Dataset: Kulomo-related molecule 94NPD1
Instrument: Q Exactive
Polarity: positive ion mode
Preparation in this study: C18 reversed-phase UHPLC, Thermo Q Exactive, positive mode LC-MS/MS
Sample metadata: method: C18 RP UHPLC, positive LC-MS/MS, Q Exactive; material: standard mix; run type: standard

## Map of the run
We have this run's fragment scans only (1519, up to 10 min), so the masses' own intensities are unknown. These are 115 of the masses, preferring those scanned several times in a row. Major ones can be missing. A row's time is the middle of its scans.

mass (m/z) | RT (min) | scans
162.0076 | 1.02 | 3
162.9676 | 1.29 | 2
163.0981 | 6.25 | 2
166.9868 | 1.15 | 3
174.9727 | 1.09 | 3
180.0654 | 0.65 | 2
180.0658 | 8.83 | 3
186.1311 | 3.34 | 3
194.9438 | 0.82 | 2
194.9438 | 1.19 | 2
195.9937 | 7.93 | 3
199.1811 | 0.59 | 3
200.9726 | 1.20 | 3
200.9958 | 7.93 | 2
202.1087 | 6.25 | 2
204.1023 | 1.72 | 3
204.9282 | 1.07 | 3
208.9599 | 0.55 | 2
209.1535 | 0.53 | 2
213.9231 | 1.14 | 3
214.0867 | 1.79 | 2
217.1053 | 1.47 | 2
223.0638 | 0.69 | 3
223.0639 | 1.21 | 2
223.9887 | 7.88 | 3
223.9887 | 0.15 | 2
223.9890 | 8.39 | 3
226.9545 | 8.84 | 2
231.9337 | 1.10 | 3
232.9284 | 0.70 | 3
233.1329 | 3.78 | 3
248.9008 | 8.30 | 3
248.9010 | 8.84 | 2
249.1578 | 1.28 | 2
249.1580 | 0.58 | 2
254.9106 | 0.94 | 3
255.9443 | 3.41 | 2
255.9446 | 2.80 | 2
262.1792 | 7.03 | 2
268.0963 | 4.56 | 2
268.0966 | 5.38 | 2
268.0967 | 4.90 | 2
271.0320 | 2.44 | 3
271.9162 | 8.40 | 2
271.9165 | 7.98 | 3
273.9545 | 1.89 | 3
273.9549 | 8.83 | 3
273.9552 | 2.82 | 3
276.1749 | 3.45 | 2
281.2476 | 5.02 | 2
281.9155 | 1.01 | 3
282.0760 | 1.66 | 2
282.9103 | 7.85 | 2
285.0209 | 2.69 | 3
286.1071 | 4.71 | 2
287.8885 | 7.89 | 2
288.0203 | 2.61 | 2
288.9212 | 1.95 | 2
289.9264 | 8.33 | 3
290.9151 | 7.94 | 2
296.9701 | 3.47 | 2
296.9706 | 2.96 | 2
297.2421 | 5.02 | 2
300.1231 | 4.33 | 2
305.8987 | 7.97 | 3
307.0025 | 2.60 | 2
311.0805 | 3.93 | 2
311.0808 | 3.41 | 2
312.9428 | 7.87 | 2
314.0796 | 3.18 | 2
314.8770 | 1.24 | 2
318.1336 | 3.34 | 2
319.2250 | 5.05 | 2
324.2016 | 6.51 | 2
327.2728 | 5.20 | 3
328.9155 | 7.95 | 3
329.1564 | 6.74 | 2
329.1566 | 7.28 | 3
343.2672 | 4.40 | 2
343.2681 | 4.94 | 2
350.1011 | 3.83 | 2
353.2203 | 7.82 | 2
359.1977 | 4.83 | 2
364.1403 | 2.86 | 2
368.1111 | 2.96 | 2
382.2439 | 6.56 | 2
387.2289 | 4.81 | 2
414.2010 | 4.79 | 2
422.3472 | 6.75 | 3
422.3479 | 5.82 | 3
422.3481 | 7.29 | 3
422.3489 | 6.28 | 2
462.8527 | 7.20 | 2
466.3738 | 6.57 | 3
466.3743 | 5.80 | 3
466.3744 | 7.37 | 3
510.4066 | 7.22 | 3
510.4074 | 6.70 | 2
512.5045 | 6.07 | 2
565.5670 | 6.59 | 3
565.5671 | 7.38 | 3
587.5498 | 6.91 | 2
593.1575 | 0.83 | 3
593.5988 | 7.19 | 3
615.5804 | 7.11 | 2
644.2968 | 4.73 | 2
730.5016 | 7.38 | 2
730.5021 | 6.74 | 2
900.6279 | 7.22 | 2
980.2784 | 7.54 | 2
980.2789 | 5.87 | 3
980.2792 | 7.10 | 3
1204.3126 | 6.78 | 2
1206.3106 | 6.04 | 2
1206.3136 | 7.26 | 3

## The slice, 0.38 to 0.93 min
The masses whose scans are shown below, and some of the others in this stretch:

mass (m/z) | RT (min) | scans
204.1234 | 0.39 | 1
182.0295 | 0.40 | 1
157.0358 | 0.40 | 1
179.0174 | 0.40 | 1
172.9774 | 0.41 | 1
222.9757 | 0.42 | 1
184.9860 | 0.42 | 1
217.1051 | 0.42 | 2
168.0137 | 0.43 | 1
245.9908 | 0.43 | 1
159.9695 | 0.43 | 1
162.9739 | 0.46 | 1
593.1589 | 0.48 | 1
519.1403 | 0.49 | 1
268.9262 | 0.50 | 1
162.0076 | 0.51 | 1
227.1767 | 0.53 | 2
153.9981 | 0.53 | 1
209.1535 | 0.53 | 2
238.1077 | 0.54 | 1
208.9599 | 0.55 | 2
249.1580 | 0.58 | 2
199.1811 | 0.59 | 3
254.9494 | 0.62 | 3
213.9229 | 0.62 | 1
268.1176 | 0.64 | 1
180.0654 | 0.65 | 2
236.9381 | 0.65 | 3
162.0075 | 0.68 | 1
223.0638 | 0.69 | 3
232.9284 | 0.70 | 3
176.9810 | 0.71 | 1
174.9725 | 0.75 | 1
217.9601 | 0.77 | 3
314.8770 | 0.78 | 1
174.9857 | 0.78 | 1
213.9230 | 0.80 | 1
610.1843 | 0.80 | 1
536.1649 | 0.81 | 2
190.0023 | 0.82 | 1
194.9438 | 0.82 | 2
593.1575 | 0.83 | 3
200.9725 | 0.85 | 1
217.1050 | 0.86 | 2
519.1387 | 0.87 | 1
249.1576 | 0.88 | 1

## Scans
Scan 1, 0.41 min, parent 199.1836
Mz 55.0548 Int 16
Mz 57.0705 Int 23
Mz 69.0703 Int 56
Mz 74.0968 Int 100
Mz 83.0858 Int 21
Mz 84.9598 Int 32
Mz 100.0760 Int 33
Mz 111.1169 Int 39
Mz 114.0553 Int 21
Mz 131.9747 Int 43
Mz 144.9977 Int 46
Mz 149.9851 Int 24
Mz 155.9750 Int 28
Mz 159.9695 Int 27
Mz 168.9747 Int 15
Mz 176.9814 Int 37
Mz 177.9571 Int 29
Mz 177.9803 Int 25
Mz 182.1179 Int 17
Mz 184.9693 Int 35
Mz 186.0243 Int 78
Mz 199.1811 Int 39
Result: No confident match or formula.

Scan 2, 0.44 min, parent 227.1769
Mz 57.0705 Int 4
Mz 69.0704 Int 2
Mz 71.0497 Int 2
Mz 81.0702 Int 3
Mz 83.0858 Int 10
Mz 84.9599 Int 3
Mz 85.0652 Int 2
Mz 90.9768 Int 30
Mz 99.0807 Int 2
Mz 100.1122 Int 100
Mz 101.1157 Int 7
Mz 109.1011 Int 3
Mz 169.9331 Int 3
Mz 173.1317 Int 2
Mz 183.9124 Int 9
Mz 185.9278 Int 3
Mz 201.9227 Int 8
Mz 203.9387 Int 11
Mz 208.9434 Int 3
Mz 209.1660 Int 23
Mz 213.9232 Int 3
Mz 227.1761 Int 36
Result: Ion C12H23N2O2+, likely [M+H]+ of C12H22N2O2; structure open. Estimated probability 0.80.
Structure candidates for C12H22N2O2 [M+H]+, most likely first: 1,8-diazacyclotetradecane-2,7-dione, O=C1CCCCC(=O)NCCCCCCN1: 36% | other: 64%
Peaks: 83.0858 C6H11+ | 100.1122 C6H14N+ | 209.1660 C12H21N2O+ loss of H2O | 227.1761 C12H23N2O2+ (precursor)

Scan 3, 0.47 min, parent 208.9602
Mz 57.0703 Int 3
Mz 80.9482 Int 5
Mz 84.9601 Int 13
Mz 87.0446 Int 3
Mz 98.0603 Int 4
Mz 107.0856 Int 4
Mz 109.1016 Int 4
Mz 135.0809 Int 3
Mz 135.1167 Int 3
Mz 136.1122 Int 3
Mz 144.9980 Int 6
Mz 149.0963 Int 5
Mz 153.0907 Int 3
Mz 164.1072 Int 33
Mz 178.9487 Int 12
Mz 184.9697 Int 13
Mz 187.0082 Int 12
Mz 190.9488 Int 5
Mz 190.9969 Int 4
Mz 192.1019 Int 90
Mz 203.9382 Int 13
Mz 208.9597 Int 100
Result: Reads as inorganic or metal-containing ion. A better scan would help confirm this. Estimated probability 0.78.

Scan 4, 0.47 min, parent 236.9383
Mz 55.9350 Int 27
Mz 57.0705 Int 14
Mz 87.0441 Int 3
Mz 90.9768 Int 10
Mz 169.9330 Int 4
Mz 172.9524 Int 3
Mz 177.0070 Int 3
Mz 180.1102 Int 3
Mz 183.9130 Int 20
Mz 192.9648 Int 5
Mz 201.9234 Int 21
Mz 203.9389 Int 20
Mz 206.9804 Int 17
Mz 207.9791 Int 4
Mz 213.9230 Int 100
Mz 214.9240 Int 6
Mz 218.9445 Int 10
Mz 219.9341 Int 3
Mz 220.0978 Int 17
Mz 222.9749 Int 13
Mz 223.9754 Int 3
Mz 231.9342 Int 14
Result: Reads as inorganic or metal-containing ion. Estimated probability 0.80.

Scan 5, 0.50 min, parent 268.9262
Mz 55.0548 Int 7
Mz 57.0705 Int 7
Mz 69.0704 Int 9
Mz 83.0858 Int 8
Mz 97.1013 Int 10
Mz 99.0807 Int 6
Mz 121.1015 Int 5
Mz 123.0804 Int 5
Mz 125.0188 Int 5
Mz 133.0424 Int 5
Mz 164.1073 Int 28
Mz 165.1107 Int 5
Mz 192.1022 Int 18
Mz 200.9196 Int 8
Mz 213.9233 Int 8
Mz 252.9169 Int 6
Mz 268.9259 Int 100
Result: By mass alone: 57.0705 C4H9+, 55.0548 C4H7+.

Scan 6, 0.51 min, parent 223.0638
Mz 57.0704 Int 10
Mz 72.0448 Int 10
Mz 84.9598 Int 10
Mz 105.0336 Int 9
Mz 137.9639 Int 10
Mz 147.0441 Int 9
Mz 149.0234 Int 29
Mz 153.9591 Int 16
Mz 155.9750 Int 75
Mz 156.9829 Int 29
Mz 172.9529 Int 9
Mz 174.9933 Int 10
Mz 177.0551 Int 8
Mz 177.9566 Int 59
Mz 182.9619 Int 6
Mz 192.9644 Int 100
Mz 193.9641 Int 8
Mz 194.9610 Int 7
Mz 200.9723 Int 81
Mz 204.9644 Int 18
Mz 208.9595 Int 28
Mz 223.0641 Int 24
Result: By mass alone: 57.0704 C4H9+.

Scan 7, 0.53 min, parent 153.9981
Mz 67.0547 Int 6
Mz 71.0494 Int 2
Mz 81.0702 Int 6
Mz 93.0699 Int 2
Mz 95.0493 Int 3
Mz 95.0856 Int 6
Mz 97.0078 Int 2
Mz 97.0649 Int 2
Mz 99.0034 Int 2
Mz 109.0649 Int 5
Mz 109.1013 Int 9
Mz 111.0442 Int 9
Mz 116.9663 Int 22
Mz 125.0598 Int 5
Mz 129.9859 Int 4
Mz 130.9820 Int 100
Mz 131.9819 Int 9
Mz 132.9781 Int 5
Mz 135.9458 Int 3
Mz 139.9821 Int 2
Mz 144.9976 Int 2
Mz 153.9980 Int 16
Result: Reads as inorganic or metal-containing ion. A better scan would help confirm this. Estimated probability 0.78.

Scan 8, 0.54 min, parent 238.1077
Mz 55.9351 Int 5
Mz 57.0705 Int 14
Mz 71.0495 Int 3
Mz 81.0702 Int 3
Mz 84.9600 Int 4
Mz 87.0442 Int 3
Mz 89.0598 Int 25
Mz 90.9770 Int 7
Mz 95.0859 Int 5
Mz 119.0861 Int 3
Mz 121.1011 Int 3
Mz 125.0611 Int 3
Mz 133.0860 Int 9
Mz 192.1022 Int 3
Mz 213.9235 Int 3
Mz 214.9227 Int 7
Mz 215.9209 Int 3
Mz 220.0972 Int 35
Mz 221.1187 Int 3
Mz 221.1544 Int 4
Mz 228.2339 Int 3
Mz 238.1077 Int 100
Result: Ion C12H16NO4+, likely [M+H]+ of C12H15NO4; structure open. Estimated probability 0.80.
Peaks: 57.0705 C4H9+ | 71.0495 C4H7O+ | 81.0702 C6H9+ | 87.0442 C4H7O2+ | 89.0598 C4H9O2+ | 95.0859 C7H11+ | 119.0861 C9H11+ | 121.1011 C9H13+ | 133.0860 C6H13O3+ | 192.1022 C11H14NO2+ loss of CH2O2 | 220.0972 C12H14NO3+ loss of H2O | 238.1077 C12H16NO4+ (precursor)

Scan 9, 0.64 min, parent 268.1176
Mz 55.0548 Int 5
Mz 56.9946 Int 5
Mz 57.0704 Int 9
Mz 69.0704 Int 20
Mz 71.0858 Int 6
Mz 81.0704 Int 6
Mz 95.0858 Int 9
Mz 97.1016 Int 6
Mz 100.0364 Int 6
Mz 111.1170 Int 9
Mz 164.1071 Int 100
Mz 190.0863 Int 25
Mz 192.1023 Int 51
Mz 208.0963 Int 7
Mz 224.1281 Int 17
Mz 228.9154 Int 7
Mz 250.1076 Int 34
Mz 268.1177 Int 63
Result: Ion C13H18NO5+, likely [M+H]+ of C13H17NO5; structure open. Estimated probability 0.89.
Peaks: 55.0548 C4H7+ | 57.0704 C4H9+ | 69.0704 C5H9+ | 71.0858 C5H11+ | 81.0704 C6H9+ | 95.0858 C7H11+ | 97.1016 C7H13+ | 111.1170 C8H15+ | 164.1071 C10H14NO+ | 190.0863 C11H12NO2+ loss of C2H6O3 | 192.1023 C11H14NO2+ loss of C2H4O3 | 208.0963 C11H14NO3+ loss of C2H4O2 | 224.1281 C12H18NO3+ loss of CO2 | 250.1076 C13H16NO4+ loss of H2O | 268.1177 C13H18NO5+ (precursor)

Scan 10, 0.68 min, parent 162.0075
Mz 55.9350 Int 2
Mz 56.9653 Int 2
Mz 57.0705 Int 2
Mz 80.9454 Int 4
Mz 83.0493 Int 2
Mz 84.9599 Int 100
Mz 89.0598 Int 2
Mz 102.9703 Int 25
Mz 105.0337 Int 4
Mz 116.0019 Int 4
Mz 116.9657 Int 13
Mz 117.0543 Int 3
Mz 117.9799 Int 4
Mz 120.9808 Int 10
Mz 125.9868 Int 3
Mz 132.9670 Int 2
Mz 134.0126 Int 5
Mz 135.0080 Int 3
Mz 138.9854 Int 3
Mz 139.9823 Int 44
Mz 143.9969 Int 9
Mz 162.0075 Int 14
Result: Reads as inorganic or metal-containing ion. Estimated probability 0.80.

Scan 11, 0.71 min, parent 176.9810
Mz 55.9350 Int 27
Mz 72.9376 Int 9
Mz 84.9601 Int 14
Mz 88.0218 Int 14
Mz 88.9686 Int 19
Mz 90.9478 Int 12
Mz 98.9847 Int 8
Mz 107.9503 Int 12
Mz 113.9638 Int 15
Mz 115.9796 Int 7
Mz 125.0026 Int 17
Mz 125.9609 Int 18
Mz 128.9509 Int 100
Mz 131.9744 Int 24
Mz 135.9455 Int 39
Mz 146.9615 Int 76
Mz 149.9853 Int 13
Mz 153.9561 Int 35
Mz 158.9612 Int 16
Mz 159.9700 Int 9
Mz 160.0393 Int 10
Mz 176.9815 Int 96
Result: Reads as inorganic or metal-containing ion. Estimated probability 0.80.

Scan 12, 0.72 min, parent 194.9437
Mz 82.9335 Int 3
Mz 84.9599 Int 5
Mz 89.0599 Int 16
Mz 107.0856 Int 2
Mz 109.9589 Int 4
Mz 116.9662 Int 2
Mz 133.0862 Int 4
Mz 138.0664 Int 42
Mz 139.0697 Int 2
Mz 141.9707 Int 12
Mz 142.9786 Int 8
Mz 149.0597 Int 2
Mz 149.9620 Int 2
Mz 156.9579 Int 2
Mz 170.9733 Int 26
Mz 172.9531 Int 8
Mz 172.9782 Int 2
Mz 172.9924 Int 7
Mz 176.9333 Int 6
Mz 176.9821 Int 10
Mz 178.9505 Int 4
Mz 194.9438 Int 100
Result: Losses from the precursor: H2O to 176.9333.

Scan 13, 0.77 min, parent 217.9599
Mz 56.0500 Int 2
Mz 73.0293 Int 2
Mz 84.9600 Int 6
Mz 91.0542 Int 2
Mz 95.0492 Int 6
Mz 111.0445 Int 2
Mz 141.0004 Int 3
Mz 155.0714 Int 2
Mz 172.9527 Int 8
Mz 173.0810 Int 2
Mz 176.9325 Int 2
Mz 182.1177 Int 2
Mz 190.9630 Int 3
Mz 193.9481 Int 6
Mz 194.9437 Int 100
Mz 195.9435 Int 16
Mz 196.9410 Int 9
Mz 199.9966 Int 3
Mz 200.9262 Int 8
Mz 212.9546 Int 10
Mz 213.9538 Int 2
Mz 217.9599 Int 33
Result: Reads as inorganic or metal-containing ion. Estimated probability 0.80.

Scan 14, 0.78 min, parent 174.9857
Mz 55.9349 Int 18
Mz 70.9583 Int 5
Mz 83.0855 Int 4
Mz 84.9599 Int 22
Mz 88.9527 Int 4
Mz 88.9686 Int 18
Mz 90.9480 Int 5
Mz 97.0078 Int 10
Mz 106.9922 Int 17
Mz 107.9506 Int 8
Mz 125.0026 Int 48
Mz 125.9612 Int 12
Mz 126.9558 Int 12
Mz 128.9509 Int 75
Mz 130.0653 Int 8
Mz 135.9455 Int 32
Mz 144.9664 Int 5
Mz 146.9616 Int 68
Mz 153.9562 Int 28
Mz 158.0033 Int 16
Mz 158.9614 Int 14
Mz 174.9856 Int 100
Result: No annotation.

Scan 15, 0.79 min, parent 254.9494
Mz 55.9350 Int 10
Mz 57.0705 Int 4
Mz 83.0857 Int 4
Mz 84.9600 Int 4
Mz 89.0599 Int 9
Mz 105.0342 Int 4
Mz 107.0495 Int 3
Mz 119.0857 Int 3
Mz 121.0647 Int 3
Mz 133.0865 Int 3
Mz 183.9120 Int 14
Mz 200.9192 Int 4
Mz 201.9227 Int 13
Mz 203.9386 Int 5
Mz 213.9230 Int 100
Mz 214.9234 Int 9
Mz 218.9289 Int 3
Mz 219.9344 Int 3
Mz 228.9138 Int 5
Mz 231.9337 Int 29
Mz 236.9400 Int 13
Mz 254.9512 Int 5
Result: Reads as inorganic or metal-containing ion. Estimated probability 0.80.

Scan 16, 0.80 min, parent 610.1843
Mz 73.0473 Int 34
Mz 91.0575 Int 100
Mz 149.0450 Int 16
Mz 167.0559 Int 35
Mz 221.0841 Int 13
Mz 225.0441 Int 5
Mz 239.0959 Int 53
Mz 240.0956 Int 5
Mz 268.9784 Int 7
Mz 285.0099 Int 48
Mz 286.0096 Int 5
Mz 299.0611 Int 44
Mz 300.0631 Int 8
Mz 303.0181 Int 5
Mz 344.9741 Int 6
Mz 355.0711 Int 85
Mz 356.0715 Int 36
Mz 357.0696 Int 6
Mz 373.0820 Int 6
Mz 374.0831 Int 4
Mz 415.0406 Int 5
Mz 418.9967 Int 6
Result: Reads as siloxane background ion. Estimated probability 0.95.

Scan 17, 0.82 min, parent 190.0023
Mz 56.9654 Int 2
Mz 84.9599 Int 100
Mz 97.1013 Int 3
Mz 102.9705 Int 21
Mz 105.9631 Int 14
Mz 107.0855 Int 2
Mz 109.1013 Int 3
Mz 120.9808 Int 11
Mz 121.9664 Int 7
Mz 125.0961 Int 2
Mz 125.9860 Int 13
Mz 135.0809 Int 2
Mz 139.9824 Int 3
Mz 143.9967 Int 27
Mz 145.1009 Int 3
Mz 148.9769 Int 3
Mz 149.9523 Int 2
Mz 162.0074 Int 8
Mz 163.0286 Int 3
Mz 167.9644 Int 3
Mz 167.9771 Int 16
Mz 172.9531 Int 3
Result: Reads as inorganic or metal-containing ion. Estimated probability 0.80.

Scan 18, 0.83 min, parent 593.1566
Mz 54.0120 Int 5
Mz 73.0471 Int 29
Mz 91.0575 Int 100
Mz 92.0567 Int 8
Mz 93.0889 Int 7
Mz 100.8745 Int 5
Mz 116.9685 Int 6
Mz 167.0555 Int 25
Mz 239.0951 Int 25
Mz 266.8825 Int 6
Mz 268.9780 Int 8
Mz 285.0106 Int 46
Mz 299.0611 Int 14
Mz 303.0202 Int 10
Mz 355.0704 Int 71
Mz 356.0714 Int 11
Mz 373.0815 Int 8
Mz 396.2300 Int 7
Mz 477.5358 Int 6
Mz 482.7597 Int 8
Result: Reads as siloxane background ion. Estimated probability 0.95.

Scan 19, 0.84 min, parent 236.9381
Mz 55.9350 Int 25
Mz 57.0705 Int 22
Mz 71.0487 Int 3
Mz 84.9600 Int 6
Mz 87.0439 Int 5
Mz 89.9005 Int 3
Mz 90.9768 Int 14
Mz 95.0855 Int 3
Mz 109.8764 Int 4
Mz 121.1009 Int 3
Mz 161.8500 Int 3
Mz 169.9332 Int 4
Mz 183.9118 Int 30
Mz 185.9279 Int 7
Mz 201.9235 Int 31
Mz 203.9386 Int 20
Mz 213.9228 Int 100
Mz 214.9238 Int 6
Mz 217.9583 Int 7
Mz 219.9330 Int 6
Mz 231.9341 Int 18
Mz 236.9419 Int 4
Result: Reads as inorganic or metal-containing ion. Estimated probability 0.80.

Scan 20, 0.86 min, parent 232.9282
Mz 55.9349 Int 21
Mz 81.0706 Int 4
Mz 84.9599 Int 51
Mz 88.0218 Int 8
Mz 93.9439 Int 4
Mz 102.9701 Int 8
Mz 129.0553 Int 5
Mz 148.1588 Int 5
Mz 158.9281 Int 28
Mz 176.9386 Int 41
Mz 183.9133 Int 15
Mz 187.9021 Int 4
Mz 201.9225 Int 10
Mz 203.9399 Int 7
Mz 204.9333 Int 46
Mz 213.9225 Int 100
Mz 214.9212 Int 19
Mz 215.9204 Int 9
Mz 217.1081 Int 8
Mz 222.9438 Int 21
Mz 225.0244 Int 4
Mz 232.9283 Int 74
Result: Reads as inorganic or metal-containing ion. Estimated probability 0.80.

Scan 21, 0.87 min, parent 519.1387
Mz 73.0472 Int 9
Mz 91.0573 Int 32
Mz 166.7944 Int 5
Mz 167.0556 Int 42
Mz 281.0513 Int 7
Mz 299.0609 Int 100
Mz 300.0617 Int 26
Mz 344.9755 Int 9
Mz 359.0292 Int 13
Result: Reads as siloxane background ion. Estimated probability 0.95.

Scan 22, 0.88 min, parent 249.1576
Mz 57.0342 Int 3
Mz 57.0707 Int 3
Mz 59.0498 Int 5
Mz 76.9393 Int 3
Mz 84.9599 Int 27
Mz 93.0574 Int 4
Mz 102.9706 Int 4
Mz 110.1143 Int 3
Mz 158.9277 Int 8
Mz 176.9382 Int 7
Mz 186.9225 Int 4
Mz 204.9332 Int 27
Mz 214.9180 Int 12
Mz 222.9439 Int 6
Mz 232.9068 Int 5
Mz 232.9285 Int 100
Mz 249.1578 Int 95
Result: The ion is C12H22N2NaO2+. Another ion of the same compound would help confirm this. Much of the strong signal is not assigned to this ion.

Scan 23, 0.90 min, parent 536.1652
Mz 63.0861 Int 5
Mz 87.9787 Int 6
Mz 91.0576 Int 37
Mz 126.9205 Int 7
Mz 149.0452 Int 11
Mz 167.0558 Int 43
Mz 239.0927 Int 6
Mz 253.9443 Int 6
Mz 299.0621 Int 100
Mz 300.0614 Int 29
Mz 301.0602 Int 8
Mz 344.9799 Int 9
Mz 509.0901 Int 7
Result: Reads as siloxane background ion. Estimated probability 0.95.

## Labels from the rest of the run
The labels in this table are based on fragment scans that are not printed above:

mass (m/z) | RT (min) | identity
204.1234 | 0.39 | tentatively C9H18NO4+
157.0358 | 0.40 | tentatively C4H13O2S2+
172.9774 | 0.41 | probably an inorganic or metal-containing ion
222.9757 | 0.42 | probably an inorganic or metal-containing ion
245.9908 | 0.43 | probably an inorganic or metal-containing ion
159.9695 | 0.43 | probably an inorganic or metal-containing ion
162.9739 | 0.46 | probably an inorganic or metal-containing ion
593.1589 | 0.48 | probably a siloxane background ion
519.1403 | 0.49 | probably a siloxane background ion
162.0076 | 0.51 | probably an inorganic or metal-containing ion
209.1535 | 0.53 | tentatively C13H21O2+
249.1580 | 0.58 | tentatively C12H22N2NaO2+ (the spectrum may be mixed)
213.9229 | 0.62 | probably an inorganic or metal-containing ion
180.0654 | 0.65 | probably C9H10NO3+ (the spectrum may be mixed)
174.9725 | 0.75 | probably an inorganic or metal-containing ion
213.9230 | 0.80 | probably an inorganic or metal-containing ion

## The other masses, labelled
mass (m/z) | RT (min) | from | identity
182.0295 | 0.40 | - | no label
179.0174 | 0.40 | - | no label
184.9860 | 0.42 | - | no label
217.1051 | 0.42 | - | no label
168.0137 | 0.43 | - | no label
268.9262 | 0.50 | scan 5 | no label
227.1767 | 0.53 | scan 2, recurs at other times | probably C12H22N2O2 [M+H]+ (perhaps background, or a peak's tail)
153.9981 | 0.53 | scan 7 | probably an inorganic or metal-containing ion
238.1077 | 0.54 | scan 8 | probably C12H15NO4 [M+H]+
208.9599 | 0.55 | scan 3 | probably an inorganic or metal-containing ion
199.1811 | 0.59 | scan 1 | no label
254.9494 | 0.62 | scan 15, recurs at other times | probably an inorganic or metal-containing ion (perhaps background, or a peak's tail)
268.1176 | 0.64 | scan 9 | probably C13H17NO5 [M+H]+
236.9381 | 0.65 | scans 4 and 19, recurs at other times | probably an inorganic or metal-containing ion (perhaps background, or a peak's tail)
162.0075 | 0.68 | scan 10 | probably an inorganic or metal-containing ion
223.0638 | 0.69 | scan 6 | no label
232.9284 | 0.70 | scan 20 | probably an inorganic or metal-containing ion
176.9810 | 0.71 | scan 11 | probably an inorganic or metal-containing ion
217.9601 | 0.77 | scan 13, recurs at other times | probably an inorganic or metal-containing ion (perhaps background, or a peak's tail)
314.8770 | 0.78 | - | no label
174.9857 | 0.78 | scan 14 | no label
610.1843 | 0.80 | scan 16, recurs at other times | probably a siloxane background ion (perhaps background, or a peak's tail)
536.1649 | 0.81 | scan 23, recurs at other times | probably a siloxane background ion (perhaps background, or a peak's tail)
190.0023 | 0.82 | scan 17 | probably an inorganic or metal-containing ion
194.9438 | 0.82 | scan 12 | no label
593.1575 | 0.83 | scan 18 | probably a siloxane background ion
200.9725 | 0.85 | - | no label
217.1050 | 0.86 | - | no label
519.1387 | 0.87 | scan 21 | probably a siloxane background ion
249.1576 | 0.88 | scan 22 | probably C12H22N2NaO2+ (the spectrum may be mixed)